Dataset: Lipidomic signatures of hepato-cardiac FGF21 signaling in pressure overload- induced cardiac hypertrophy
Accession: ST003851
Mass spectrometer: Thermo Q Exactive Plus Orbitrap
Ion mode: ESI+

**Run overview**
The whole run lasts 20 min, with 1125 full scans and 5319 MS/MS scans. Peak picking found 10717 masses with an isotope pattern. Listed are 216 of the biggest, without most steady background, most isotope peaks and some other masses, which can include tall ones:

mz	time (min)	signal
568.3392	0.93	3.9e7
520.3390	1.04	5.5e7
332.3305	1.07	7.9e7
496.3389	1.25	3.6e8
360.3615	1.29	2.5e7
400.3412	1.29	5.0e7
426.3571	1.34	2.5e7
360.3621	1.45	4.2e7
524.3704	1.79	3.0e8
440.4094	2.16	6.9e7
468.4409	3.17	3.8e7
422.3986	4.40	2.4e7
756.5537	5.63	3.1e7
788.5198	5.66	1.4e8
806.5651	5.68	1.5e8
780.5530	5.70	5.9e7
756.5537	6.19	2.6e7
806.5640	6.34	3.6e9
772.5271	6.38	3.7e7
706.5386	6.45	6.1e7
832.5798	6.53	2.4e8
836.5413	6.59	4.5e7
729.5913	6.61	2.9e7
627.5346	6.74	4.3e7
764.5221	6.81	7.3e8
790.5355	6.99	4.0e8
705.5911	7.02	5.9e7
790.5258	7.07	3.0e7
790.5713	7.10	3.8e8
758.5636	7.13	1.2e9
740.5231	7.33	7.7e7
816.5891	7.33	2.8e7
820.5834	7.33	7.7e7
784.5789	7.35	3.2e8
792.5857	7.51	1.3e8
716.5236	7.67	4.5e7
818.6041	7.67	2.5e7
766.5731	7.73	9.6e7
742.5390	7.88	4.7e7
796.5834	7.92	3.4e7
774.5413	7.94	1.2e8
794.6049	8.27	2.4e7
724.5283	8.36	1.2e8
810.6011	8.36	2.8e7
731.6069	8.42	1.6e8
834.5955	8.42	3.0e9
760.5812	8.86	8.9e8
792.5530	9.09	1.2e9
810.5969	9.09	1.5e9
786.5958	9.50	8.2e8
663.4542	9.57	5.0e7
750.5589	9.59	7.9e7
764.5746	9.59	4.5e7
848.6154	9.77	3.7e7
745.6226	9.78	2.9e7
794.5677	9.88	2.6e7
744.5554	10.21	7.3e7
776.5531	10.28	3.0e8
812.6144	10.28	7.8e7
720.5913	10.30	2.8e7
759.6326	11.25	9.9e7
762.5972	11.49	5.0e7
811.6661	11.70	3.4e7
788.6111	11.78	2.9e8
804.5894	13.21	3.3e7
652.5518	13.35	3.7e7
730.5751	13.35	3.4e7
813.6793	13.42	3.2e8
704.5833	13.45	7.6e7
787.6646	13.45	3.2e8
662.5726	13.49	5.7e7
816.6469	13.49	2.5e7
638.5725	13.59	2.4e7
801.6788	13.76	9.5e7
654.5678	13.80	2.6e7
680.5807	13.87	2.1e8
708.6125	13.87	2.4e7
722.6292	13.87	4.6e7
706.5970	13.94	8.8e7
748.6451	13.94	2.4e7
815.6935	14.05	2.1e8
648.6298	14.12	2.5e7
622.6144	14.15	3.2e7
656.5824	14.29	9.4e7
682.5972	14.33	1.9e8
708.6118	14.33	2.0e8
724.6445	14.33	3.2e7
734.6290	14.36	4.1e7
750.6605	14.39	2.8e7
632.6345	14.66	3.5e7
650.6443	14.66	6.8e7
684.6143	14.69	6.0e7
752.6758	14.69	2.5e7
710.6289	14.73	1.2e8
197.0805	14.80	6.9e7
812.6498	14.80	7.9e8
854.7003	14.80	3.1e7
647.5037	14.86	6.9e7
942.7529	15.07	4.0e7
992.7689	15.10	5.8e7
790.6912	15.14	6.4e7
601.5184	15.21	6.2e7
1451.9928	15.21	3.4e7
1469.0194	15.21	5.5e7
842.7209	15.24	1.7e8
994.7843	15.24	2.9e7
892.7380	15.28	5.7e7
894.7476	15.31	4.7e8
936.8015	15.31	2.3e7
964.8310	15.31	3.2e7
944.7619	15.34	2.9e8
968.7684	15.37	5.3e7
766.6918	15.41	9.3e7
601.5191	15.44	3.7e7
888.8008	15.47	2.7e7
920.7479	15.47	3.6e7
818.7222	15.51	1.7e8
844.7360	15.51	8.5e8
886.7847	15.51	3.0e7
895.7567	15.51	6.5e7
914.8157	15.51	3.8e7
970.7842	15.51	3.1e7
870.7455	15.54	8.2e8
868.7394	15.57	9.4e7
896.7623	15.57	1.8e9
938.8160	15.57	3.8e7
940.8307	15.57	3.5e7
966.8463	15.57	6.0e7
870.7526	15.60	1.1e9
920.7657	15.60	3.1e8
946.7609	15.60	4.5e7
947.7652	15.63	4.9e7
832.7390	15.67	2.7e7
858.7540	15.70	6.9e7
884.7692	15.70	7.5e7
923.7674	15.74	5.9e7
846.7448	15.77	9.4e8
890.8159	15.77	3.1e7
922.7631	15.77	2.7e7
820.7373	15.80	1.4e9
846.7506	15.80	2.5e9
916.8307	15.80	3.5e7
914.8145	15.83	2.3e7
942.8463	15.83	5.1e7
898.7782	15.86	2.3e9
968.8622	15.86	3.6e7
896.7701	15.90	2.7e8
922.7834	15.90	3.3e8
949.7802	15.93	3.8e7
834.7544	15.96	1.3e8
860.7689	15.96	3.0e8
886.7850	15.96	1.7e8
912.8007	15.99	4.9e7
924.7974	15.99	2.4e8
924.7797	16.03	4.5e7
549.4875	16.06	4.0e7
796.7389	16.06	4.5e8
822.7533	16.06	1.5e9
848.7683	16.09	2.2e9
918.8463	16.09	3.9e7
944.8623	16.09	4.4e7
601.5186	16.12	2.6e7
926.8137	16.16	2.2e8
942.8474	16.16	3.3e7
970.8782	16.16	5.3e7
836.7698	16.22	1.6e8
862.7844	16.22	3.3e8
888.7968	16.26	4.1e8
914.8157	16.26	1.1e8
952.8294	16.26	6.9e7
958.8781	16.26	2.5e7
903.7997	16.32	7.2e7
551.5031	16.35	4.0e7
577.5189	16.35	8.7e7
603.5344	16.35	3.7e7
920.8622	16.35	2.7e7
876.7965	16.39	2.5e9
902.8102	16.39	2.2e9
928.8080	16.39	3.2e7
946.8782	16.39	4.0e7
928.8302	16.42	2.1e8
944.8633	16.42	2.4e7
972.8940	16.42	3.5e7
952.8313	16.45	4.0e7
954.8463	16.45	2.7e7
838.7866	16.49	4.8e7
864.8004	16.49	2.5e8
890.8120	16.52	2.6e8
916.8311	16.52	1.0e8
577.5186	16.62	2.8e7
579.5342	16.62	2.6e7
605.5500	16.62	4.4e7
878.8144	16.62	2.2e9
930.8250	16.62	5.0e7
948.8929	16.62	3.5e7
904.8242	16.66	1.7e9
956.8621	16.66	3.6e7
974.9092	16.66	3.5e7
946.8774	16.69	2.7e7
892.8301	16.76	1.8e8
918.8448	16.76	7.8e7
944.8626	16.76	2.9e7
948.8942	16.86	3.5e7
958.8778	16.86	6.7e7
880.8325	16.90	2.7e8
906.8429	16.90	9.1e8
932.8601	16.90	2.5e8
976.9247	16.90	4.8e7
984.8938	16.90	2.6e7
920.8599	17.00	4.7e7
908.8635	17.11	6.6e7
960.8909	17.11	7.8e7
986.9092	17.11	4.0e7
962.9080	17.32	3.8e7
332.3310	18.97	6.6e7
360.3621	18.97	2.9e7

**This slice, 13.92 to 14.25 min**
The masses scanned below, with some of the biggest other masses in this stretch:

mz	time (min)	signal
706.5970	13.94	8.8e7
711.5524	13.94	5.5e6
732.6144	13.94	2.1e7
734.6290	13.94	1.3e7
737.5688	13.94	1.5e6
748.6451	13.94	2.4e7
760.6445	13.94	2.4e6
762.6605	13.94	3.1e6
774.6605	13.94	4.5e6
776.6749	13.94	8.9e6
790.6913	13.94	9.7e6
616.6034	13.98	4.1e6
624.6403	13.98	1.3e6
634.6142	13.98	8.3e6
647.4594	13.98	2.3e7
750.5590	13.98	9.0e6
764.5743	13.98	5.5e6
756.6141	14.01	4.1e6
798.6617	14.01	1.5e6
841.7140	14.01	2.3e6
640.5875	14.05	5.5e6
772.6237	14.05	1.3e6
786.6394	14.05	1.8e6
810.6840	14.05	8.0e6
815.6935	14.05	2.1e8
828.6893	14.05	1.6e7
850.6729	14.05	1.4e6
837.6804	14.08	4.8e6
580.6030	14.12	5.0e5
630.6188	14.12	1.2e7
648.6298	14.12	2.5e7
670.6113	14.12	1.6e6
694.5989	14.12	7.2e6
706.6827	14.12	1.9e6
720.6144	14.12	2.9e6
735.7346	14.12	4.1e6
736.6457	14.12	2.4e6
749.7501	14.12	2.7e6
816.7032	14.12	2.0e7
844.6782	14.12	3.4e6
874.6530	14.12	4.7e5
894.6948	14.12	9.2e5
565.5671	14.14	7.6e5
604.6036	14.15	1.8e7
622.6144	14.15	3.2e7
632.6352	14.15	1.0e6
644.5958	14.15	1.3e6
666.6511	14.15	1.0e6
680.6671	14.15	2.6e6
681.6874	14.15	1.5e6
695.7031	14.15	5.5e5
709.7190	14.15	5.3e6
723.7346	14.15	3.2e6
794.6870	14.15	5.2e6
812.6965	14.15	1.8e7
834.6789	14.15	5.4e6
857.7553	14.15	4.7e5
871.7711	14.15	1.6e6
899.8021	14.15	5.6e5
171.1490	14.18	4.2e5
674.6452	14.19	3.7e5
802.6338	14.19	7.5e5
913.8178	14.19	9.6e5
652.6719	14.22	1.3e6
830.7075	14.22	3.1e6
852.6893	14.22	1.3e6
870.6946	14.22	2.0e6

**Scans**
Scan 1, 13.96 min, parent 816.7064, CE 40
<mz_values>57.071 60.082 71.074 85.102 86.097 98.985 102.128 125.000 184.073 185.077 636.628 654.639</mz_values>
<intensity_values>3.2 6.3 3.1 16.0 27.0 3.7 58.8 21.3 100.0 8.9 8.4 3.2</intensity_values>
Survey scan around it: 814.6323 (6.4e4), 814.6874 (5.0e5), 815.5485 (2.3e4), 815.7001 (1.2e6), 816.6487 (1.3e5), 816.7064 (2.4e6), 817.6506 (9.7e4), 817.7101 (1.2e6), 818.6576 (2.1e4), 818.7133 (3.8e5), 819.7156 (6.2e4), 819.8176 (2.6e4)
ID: Tentative composition C47H96N2O6P+. What was isolated is the M+1 isotope of that ion. Estimated probability 0.54.

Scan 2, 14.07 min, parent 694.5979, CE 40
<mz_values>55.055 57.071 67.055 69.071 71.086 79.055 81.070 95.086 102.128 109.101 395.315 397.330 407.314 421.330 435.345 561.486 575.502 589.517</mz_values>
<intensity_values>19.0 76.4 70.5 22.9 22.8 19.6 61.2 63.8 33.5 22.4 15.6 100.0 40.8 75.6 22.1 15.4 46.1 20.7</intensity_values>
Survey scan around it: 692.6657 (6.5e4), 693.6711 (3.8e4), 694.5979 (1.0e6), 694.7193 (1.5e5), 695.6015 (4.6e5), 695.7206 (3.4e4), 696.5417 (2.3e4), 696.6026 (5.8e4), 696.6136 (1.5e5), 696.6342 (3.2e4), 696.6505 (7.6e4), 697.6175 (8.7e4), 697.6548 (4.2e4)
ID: The ion is C42H80NO6+. Estimated probability 0.99. Likely class: Glycerolipids.
Annotated peaks: m/z 575.502 C37H67O4+; m/z 397.330 C24H45O4+; m/z 395.315 C24H43O4+; m/z 109.101 C8H13+; m/z 95.086 C7H11+; m/z 81.070 C6H9+; m/z 79.055 C6H7+; m/z 71.086 C5H11+; m/z 69.071 C5H9+; m/z 67.055 C5H7+; m/z 57.071 C4H9+; m/z 55.055 C4H7+

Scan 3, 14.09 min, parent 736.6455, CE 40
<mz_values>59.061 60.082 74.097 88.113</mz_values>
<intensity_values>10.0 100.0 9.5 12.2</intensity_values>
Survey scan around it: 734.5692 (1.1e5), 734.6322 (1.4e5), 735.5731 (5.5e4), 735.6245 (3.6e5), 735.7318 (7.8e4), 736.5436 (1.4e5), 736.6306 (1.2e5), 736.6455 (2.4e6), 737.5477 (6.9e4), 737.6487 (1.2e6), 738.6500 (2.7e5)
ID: Tentative composition C45H86NO6+. This scan alone may not settle the call. Estimated probability 0.70.

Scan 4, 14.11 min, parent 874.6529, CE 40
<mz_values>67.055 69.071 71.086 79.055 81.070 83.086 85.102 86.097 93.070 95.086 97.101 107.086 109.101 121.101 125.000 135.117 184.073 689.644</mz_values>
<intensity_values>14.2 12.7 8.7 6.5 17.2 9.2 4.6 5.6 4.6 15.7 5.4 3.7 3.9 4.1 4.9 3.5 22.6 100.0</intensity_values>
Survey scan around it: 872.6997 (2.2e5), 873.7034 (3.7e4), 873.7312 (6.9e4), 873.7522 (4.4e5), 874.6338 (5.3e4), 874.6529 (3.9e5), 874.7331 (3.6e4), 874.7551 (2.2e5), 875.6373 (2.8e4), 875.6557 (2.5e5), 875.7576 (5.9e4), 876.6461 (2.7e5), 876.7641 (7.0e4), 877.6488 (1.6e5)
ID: PS 42:1, C48H92NO10P, [M+H]+; phosphatidylserine by its class-specific fragments.
Annotated peaks: m/z 689.644 C45H85O4+; m/z 121.101 C9H13+; m/z 97.101 C7H13+; m/z 95.086 C7H11+; m/z 93.070 C7H9+; m/z 85.102 C6H13+; m/z 83.086 C6H11+; m/z 81.070 C6H9+; m/z 79.055 C6H7+; m/z 71.086 C5H11+; m/z 69.071 C5H9+; m/z 67.055 C5H7+

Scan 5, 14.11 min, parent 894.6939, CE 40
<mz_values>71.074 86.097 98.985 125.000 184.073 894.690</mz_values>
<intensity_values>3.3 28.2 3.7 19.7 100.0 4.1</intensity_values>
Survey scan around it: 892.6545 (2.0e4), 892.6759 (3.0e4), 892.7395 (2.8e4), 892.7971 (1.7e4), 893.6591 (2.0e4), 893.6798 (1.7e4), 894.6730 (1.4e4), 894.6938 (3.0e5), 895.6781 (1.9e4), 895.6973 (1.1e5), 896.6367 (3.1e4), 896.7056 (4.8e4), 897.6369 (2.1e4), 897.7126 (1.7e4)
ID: Level 3: PC 44:4 | C52H96NO8P | [M+H]+.
Annotated peaks: m/z 894.690 precursor; m/z 184.073 C5H15NO4P+; m/z 125.000 C2H6O4P+; m/z 86.097 C5H12N+

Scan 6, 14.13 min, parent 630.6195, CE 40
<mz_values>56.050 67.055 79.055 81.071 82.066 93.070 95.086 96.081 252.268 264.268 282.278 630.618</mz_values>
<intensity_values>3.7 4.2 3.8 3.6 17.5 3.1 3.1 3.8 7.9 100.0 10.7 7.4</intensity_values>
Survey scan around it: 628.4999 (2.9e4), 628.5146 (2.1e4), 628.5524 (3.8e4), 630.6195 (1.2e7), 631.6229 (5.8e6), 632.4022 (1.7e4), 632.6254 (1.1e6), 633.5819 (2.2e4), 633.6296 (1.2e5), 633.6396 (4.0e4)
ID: The ion is C42H80NO2+. Estimated probability 1.00. Likely class: Sphingolipids.
Annotated peaks: m/z 630.618 precursor; m/z 282.278 C18H36NO+; m/z 264.268 C18H34N+; m/z 252.268 C17H34N+; m/z 82.066 C5H8N+; m/z 67.055 C5H7+

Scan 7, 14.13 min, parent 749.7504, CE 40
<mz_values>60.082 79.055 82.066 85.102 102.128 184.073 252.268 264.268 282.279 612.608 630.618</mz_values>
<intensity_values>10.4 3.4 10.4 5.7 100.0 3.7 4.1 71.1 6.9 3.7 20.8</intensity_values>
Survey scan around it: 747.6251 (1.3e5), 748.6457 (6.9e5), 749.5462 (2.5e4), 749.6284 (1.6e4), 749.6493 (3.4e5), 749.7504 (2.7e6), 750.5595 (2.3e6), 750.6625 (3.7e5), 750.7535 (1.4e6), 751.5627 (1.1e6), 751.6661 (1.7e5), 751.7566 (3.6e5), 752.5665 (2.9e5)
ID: A weak lead: Cer 48:2;O2, C48H93NO3, [M+NH4]+. Estimated probability 0.60.
Annotated peaks: m/z 282.279 C18H36NO+; m/z 264.268 C18H34N+; m/z 252.268 C17H34N+; m/z 102.128 C6H16N+; m/z 85.102 C6H13+; m/z 82.066 C5H8N+; m/z 60.082 C3H10N+

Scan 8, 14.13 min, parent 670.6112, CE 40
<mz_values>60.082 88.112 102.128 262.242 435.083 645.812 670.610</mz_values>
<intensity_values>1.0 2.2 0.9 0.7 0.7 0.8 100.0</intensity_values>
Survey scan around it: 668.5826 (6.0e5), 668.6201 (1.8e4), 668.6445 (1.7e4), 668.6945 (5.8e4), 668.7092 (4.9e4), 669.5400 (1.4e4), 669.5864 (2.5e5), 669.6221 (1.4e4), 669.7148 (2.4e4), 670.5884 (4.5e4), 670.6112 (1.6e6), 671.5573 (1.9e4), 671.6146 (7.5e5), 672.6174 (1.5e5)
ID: [M+Na]+ of Cer 42:2;O2, C42H81NO3. This ion alone may not settle the call. Estimated probability 0.92.
Annotated peaks: m/z 670.610 precursor; m/z 102.128 C6H16N+; m/z 88.112 C5H14N+; m/z 60.082 C3H10N+

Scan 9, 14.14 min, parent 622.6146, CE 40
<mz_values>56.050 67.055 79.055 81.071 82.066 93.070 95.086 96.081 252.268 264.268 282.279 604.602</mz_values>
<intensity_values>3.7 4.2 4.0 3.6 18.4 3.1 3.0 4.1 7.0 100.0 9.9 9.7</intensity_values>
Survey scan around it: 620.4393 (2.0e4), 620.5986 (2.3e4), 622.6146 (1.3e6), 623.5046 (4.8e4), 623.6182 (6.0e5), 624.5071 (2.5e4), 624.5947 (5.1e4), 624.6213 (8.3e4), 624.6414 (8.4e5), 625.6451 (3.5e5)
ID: Cer 18:1;O2/22:0, C40H79NO3, [M+H]+; ceramide by its class-specific fragments.
Annotated peaks: m/z 604.602 C40H78NO2+; m/z 282.279 C18H36NO+; m/z 264.268 C18H34N+; m/z 252.268 C17H34N+; m/z 96.081 C6H10N+; m/z 82.066 C5H8N+; m/z 67.055 C5H7+

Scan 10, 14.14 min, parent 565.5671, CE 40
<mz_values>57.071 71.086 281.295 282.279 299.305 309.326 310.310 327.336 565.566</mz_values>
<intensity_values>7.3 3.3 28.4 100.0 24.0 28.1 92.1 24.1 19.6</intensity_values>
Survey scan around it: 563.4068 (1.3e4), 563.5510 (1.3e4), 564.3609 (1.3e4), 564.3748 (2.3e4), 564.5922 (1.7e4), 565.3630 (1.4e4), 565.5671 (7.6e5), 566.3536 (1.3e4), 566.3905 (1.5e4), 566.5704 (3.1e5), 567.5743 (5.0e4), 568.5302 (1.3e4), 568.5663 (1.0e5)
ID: [M+H]+ of C36H72N2O2; probably N-[2-(hexadecanoylamino)ethyl]octadecanamide, CCCCCCCCCCCCCCCCCC(=O)NCCNC(=O)CCCCCCCCCCCCCCC or a near isomer. Estimated probability 0.73. Likely class: Fatty Acyls.
Annotated peaks: m/z 565.566 precursor; m/z 327.336 C20H43N2O+; m/z 310.310 C20H40NO+; m/z 309.326 C20H41N2+; m/z 299.305 C18H39N2O+; m/z 282.279 C18H36NO+; m/z 281.295 C18H37N2+; m/z 57.071 C4H9+

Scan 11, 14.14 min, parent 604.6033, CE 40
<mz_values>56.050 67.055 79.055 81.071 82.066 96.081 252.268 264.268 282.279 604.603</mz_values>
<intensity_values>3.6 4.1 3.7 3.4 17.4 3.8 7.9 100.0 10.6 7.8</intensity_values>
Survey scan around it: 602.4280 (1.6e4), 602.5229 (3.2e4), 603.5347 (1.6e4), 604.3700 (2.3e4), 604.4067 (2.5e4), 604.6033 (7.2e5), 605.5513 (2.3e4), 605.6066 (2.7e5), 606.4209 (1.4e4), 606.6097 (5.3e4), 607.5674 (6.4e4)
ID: Appears at about the same time as scan 9, and together they fit one molecule, C40H79NO3, as [M+H]+ there and [M+H-H2O]+ here. The ion is then C40H78NO2+.
Annotated peaks: m/z 604.603 precursor; m/z 282.279 C18H36NO+; m/z 264.268 C18H34N+; m/z 252.268 C17H34N+; m/z 82.066 C5H8N+; m/z 67.055 C5H7+

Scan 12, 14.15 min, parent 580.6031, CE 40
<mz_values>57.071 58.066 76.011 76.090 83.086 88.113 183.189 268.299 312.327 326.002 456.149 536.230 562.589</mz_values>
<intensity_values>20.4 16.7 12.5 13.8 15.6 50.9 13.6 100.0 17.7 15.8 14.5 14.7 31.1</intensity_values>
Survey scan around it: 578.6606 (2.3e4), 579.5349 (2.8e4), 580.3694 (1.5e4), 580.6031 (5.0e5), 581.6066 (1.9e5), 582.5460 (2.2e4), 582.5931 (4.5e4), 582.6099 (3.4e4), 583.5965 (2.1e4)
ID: Likely formula C38H77NO2 ([M+H]+, ion C38H78NO2+). Estimated probability 0.93.
Structure candidates for C38H77NO2 [M+H]+, most likely first: N-[(2S,3R)-3-hydroxyoctadecan-2-yl]icosanamide, CCCCCCCCCCCCCCCCCCCC(=O)NC(C)C(O)CCCCCCCCCCCCCCC 12%; CCCCCCCCCCCCCCCCCCCC(=O)NCCCCCCCCCCCC(O)CCCCCC (in silico) 5%; CCCCCCCCCCCCCCCCCCCC(=O)NCCCCCCCCCCCCCCCC(O)CC (in silico) 3%; other 80%
Annotated peaks: m/z 312.327 C20H42NO+; m/z 268.299 C18H38N+; m/z 88.113 C5H14N+; m/z 83.086 C6H11+; m/z 58.066 C3H8N+; m/z 57.071 C4H9+

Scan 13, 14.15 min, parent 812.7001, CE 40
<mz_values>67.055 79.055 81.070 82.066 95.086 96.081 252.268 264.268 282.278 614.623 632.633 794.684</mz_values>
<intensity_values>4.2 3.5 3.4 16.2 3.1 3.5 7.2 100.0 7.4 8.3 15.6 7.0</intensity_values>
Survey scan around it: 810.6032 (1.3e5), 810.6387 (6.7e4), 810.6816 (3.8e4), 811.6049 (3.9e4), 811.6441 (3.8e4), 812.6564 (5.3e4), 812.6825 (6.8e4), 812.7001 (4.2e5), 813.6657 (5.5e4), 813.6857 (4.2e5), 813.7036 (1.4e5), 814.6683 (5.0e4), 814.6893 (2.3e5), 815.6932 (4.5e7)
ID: hexosylceramide; HexCer 18:1;O2/24:0; C48H93NO8; [M+H]+.
Annotated peaks: m/z 794.684 C48H92NO7+; m/z 632.633 C42H82NO2+; m/z 614.623 C42H80NO+; m/z 282.278 C18H36NO+; m/z 264.268 C18H34N+; m/z 252.268 C17H34N+; m/z 82.066 C5H8N+; m/z 67.055 C5H7+

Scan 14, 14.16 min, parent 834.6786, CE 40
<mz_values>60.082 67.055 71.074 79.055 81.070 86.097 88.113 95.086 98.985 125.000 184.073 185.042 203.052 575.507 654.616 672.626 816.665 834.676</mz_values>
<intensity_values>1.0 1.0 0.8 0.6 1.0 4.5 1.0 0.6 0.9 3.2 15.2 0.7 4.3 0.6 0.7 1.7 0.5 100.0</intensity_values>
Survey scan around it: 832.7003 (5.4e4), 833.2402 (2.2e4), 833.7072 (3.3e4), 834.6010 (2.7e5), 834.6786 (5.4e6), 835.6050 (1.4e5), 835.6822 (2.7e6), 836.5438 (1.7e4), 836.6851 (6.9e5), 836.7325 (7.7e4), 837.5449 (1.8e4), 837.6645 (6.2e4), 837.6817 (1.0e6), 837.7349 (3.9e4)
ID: Elutes with scan 13, and the two masses fit one molecule, C48H93NO8, as [M+H]+ there and [M+Na]+ here. From this scan alone: Precursor loses C6H10O5 to 672.626. By mass alone: 88.113 C5H14N+, 86.097 C5H12N+, 81.070 C6H9+, 67.055 C5H7+, 60.082 C3H10N+. No formula scored well. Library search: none.

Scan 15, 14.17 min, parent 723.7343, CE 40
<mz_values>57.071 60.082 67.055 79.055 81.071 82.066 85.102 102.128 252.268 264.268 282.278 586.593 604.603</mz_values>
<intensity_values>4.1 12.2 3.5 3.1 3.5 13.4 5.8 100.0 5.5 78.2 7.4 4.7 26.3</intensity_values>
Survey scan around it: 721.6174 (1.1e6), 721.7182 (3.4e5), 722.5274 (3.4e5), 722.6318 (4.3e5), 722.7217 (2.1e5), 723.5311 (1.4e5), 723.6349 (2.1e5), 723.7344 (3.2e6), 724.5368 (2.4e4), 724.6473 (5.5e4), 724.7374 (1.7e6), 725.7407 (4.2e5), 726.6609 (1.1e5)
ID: Likely formula C46H91NO3 ([M+NH4]+, ion C46H95N2O3+). Estimated probability 0.80.
Annotated peaks: m/z 282.278 C18H36NO+; m/z 264.268 C18H34N+; m/z 102.128 C6H16N+; m/z 85.102 C6H13+; m/z 82.066 C5H8N+; m/z 60.082 C3H10N+; m/z 57.071 C4H9+

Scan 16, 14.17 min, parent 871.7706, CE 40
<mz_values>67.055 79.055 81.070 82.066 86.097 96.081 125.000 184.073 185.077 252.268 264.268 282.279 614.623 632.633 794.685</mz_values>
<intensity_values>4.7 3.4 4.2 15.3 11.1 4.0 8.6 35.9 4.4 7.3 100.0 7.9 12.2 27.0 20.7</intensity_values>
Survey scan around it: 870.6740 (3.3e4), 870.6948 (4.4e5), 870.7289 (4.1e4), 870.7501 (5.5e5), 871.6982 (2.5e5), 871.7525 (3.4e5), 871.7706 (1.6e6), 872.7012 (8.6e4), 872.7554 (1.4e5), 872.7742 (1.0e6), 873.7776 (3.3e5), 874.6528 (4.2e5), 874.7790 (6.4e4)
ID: By mass alone: 86.097 C5H12N+, 82.066 C5H8N+. No formula scored well. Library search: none.

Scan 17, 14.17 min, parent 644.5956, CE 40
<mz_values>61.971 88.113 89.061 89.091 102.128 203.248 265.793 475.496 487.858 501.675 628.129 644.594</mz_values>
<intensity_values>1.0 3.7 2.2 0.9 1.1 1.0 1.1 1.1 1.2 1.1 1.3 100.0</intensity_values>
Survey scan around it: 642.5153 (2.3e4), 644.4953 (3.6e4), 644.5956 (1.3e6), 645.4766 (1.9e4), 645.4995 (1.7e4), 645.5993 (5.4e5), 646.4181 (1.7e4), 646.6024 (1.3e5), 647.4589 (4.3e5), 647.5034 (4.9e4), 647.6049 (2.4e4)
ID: Appears at about the same time as scan 9, and the two masses fit one molecule, C40H79NO3, as [M+H]+ there and [M+Na]+ here. The ion is then C40H79NNaO3+.

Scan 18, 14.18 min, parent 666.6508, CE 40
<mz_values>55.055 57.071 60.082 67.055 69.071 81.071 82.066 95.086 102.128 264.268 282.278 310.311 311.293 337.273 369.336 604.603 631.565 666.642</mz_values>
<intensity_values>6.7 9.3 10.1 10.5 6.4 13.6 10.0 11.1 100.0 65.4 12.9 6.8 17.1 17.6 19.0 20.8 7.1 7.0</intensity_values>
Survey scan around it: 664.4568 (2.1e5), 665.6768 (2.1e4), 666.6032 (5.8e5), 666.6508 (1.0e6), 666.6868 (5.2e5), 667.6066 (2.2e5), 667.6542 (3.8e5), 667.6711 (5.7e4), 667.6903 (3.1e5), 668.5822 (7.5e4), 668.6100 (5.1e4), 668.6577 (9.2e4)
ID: By mass alone: 102.128 C6H16N+, 95.086 C7H11+, 82.066 C5H8N+, 81.071 C6H9+, 69.071 C5H9+, 67.055 C5H7+, 60.082 C3H10N+, 57.071 C4H9+, 55.055 C4H7+. Tentative formulas, best first: C46H84NO+ 0.17. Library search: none. The spectrum may be mixed.

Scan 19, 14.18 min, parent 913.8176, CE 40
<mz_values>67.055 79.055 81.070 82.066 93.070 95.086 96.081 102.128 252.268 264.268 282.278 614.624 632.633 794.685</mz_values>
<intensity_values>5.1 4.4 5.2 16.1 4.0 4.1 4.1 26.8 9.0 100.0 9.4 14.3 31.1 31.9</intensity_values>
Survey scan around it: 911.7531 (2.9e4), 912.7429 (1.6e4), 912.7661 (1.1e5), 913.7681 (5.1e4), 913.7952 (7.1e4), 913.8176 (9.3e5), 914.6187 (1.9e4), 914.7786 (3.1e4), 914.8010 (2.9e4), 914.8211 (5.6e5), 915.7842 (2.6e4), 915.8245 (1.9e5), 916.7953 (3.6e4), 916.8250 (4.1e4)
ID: [M+NH4]+ of HexCer 48:1;O2, C54H105NO8. Estimated probability 0.95.
Annotated peaks: m/z 632.633 C42H82NO2+; m/z 282.278 C18H36NO+; m/z 264.268 C18H34N+; m/z 252.268 C17H34N+; m/z 102.128 C6H16N+; m/z 96.081 C6H10N+; m/z 95.086 C7H11+; m/z 93.070 C7H9+; m/z 82.066 C5H8N+; m/z 81.070 C6H9+; m/z 79.055 C6H7+; m/z 67.055 C5H7+

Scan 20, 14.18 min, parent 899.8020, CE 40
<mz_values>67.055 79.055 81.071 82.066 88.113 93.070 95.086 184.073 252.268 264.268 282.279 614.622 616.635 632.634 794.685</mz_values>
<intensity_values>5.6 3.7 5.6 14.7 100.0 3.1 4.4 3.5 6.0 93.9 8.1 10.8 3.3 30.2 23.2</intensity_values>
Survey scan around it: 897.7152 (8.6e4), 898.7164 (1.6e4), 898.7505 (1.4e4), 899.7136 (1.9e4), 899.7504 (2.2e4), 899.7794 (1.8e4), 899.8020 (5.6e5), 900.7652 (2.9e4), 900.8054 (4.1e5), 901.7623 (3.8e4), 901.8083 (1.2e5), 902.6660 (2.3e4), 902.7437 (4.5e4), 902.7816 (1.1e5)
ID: By mass alone: 88.113 C5H14N+, 82.066 C5H8N+, 81.071 C6H9+, 67.055 C5H7+. No formula scored well. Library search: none.

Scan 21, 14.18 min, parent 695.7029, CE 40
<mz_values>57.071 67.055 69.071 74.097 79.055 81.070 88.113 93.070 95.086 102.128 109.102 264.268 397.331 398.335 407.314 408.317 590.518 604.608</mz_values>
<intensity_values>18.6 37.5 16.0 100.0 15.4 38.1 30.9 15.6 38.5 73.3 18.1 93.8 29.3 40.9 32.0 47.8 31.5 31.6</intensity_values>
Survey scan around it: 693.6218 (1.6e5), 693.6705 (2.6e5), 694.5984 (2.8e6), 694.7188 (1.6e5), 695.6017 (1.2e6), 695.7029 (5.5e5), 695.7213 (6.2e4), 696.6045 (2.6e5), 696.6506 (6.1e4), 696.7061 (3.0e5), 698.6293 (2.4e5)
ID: By mass alone: 109.102 C8H13+, 102.128 C6H16N+, 95.086 C7H11+, 93.070 C7H9+, 88.113 C5H14N+, 81.070 C6H9+, 79.055 C6H7+, 74.097 C4H12N+, 69.071 C5H9+, 67.055 C5H7+, 57.071 C4H9+. Tentative formulas, best first: C44H91N2O3+ 0.48. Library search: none. The spectrum may be mixed.

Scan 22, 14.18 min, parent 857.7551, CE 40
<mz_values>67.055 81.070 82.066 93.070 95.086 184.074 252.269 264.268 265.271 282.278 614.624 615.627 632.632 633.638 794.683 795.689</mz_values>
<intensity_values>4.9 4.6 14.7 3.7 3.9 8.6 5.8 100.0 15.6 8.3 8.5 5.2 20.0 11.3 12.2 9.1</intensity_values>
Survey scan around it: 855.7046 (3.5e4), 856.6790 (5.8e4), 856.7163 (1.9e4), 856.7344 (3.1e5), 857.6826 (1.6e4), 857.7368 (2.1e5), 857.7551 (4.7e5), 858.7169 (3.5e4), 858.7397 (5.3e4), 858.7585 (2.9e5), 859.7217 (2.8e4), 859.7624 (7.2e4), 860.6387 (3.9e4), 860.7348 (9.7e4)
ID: [M+NH4]+ of HexCer 44:1;O2, C50H97NO8. Estimated probability 0.94.
Annotated peaks: m/z 795.689 C47H91N2O7+; m/z 264.268 C18H34N+; m/z 252.269 C17H34N+; m/z 82.066 C5H8N+; m/z 81.070 C6H9+; m/z 67.055 C5H7+

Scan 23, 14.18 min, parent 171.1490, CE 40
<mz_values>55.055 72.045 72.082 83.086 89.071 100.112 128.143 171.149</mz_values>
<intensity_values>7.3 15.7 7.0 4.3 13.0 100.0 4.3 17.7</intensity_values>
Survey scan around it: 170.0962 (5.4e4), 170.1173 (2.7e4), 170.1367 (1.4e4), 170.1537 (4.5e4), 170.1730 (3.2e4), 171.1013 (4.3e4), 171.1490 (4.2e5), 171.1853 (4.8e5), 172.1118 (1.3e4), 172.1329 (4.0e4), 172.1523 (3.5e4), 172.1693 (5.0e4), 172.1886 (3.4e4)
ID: Likely formula C9H18N2O ([M+H]+, ion C9H19N2O+). Estimated probability 0.87. The spectrum may be mixed.
Annotated peaks: m/z 171.149 precursor; m/z 128.143 C8H18N+; m/z 100.112 C6H14N+; m/z 89.071 C3H9N2O+; m/z 83.086 C6H11+; m/z 72.082 C4H10N+; m/z 72.045 C3H6NO+; m/z 55.055 C4H7+

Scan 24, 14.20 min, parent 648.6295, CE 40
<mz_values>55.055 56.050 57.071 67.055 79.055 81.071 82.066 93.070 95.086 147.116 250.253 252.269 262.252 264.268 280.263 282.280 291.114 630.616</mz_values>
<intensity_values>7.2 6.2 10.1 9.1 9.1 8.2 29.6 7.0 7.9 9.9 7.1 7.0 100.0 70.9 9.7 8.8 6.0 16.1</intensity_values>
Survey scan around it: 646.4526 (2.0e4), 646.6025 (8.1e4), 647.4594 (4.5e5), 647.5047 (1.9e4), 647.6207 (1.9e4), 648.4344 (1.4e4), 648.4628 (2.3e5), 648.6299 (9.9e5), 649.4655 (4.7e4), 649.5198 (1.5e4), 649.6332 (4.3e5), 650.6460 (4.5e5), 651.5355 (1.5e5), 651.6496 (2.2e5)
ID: Appears at about the same time as scan 8, and the two masses fit one molecule, C42H81NO3, as [M+Na]+ there and [M+H]+ here. Fragments are those of a ceramide. Mass fits Cer 42:2;O2, C42H81NO3, as [M+H]+.
Annotated peaks: m/z 282.280 C18H36NO+; m/z 280.263 C18H34NO+; m/z 264.268 C18H34N+; m/z 262.252 C18H32N+; m/z 252.269 C17H34N+; m/z 250.253 C17H32N+; m/z 147.116 C11H15+; m/z 95.086 C7H11+; m/z 93.070 C7H9+; m/z 82.066 C5H8N+; m/z 81.071 C6H9+; m/z 79.055 C6H7+; m/z 67.055 C5H7+; m/z 57.071 C4H9+; m/z 56.050 C3H6N+; m/z 55.055 C4H7+

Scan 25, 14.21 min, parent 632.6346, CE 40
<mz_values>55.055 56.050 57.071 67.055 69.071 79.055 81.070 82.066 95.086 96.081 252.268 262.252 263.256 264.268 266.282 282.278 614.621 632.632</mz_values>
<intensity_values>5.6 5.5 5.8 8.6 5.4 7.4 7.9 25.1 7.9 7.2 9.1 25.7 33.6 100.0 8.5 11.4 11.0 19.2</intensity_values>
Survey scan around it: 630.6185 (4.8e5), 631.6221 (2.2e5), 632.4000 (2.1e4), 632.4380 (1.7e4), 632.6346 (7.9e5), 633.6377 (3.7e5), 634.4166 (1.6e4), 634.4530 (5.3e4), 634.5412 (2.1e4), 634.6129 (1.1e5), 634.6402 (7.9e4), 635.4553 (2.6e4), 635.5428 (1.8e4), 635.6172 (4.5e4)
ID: Appears at about the same time as scan 13, which has this ion among its fragments, so it may be a piece broken off in the ion source. Going by this scan only: The ion is C42H82NO2+. Estimated probability 1.00. Likely class: Sphingolipids.
Annotated peaks: m/z 632.632 precursor; m/z 282.278 C18H36NO+; m/z 264.268 C18H34N+; m/z 262.252 C18H32N+; m/z 252.268 C17H34N+; m/z 96.081 C6H10N+; m/z 95.086 C7H11+; m/z 82.066 C5H8N+; m/z 81.070 C6H9+; m/z 79.055 C6H7+; m/z 69.071 C5H9+; m/z 67.055 C5H7+; m/z 57.071 C4H9+; m/z 56.050 C3H6N+; m/z 55.055 C4H7+

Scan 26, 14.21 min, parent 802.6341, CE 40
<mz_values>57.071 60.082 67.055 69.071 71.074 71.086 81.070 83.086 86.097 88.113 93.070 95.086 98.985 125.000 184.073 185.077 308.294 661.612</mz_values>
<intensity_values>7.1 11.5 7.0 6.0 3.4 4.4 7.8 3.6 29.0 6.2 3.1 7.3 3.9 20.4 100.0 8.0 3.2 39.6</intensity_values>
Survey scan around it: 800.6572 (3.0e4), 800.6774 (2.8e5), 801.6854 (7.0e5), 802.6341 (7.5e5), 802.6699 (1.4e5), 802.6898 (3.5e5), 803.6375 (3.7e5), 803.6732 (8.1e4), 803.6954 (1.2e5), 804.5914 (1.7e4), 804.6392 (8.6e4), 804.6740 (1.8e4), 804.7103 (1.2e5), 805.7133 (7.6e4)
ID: The ion is C45H89NO8P+. Estimated probability 1.00. Likely class: Glycerophospholipids.
Annotated peaks: m/z 661.612 C43H81O4+; m/z 184.073 C5H15NO4P+; m/z 125.000 C2H6O4P+; m/z 95.086 C7H11+; m/z 88.113 C5H14N+; m/z 86.097 C5H12N+; m/z 81.070 C6H9+; m/z 71.086 C5H11+; m/z 69.071 C5H9+; m/z 67.055 C5H7+; m/z 60.082 C3H10N+; m/z 57.071 C4H9+

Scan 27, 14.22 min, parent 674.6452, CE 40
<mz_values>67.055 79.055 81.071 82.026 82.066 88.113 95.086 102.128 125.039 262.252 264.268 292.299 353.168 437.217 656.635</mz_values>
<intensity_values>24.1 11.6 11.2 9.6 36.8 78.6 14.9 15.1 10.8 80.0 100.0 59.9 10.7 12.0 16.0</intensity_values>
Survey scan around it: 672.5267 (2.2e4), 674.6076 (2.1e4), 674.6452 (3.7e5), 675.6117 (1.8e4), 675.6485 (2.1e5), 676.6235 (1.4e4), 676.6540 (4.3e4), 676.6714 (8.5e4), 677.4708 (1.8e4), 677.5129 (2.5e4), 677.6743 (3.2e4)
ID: The ion is C44H84NO3+. This scan alone may not settle the call. Estimated probability 0.96.
Annotated peaks: m/z 656.635 C44H82NO2+; m/z 292.299 C20H38N+; m/z 102.128 C6H16N+; m/z 95.086 C7H11+; m/z 88.113 C5H14N+; m/z 82.066 C5H8N+; m/z 81.071 C6H9+; m/z 79.055 C6H7+; m/z 67.055 C5H7+

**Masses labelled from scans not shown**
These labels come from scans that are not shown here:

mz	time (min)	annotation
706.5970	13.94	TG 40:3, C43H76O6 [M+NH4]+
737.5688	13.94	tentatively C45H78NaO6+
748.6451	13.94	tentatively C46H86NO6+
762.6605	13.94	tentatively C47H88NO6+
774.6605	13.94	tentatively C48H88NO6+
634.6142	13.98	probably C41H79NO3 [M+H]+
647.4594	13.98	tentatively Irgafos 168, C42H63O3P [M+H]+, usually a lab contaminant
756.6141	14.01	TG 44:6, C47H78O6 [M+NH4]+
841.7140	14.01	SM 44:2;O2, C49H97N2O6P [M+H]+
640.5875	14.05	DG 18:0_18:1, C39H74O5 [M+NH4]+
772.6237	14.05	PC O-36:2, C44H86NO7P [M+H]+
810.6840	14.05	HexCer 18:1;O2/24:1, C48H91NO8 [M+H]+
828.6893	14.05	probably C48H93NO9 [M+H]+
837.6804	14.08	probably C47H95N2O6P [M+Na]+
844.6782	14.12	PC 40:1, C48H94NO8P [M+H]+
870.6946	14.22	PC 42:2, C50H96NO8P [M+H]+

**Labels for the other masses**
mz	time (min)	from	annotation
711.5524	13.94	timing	probably [M+Na]+ of the molecule that gives 706.5970 (TG 40:3)
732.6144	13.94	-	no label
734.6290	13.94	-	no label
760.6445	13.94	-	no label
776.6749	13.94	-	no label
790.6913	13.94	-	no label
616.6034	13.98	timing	probably [M+H-H2O]+ of the molecule that gives 634.6142 (C41H79NO3)
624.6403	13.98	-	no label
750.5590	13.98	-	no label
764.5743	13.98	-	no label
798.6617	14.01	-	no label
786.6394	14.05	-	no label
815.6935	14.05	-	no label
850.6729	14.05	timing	probably [M+Na]+ of the molecule that gives 828.6893 (C48H93NO9)
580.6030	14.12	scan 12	probably C38H77NO2 [M+H]+
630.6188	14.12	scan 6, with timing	probably [M+H-H2O]+ of the molecule that gives 648.6298 (Cer 42:2;O2)
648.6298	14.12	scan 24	Cer 42:2;O2, C42H81NO3 [M+H]+
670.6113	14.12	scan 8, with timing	probably [M+Na]+ of the molecule that gives 648.6298 (Cer 42:2;O2)
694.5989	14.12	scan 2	C42H80NO6+
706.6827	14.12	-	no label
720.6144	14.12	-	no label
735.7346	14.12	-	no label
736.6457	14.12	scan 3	tentatively C45H86NO6+
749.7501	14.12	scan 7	tentatively Cer 48:2;O2, C48H93NO3 [M+NH4]+
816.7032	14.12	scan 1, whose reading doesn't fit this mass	no label
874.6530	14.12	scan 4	PS 42:1, C48H92NO10P [M+H]+
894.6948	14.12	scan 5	PC 44:4, C52H96NO8P [M+H]+
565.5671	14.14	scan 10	likely N-[2-(hexadecanoylamino)ethyl]octadecanamide or an isomer, C36H72N2O2 [M+H]+, usually a lab contaminant
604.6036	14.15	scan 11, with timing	probably [M+H-H2O]+ of the molecule that gives 622.6144 (Cer 18:1;O2/22:0)
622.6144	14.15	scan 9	Cer 18:1;O2/22:0, C40H79NO3 [M+H]+
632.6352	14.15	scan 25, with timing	C42H82NO2+, probably an in-source fragment of the molecule that gives 812.6965 (HexCer 18:1;O2/24:0)
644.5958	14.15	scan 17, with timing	probably [M+Na]+ of the molecule that gives 622.6144 (Cer 18:1;O2/22:0)
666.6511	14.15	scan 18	no label
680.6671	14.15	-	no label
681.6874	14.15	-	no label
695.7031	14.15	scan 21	no label
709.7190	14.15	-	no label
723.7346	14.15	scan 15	probably C46H91NO3 [M+NH4]+
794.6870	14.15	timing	probably [M+H-H2O]+ of the molecule that gives 812.6965 (HexCer 18:1;O2/24:0)
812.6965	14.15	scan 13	HexCer 18:1;O2/24:0, C48H93NO8 [M+H]+
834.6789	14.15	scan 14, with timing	probably [M+Na]+ of the molecule that gives 812.6965 (HexCer 18:1;O2/24:0)
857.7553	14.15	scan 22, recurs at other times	HexCer 44:1;O2, C50H97NO8 [M+NH4]+ (perhaps background, or a peak's tail)
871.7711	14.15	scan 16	no label
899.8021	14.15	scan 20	no label
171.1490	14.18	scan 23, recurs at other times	probably C9H18N2O [M+H]+ (the spectrum may be mixed) (perhaps background, or a peak's tail)
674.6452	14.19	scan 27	probably C44H84NO3+
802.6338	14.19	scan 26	C45H89NO8P+
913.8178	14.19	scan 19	HexCer 48:1;O2, C54H105NO8 [M+NH4]+
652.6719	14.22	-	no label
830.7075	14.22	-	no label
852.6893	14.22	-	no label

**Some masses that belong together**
- At 13.94 min, 2 masses probably come from one molecule, TG 40:3 (C43H76O6): 706.5970 [M+NH4]+ and 711.5524 [M+Na]+.
- At 13.98 min, 2 masses probably come from one molecule, C41H79NO3: 634.6142 [M+H]+ and 616.6034 [M+H-H2O]+.
- At 14.05 min, 2 masses probably come from one molecule, C48H93NO9: 828.6893 [M+H]+ and 850.6729 [M+Na]+.
- At 14.12 min, 3 masses probably come from one molecule, Cer 42:2;O2 (C42H81NO3): 648.6298 [M+H]+, 670.6113 [M+Na]+ and 630.6188 [M+H-H2O]+.
- At 14.15 min, 3 masses probably come from one molecule, Cer 18:1;O2/22:0 (C40H79NO3): 622.6144 [M+H]+, 644.5958 [M+Na]+ and 604.6036 [M+H-H2O]+.
- At 14.15 min, 4 masses probably come from one molecule, HexCer 18:1;O2/24:0 (C48H93NO8): 812.6965 [M+H]+, 834.6789 [M+Na]+, 794.6870 [M+H-H2O]+ and 632.6352 fragment.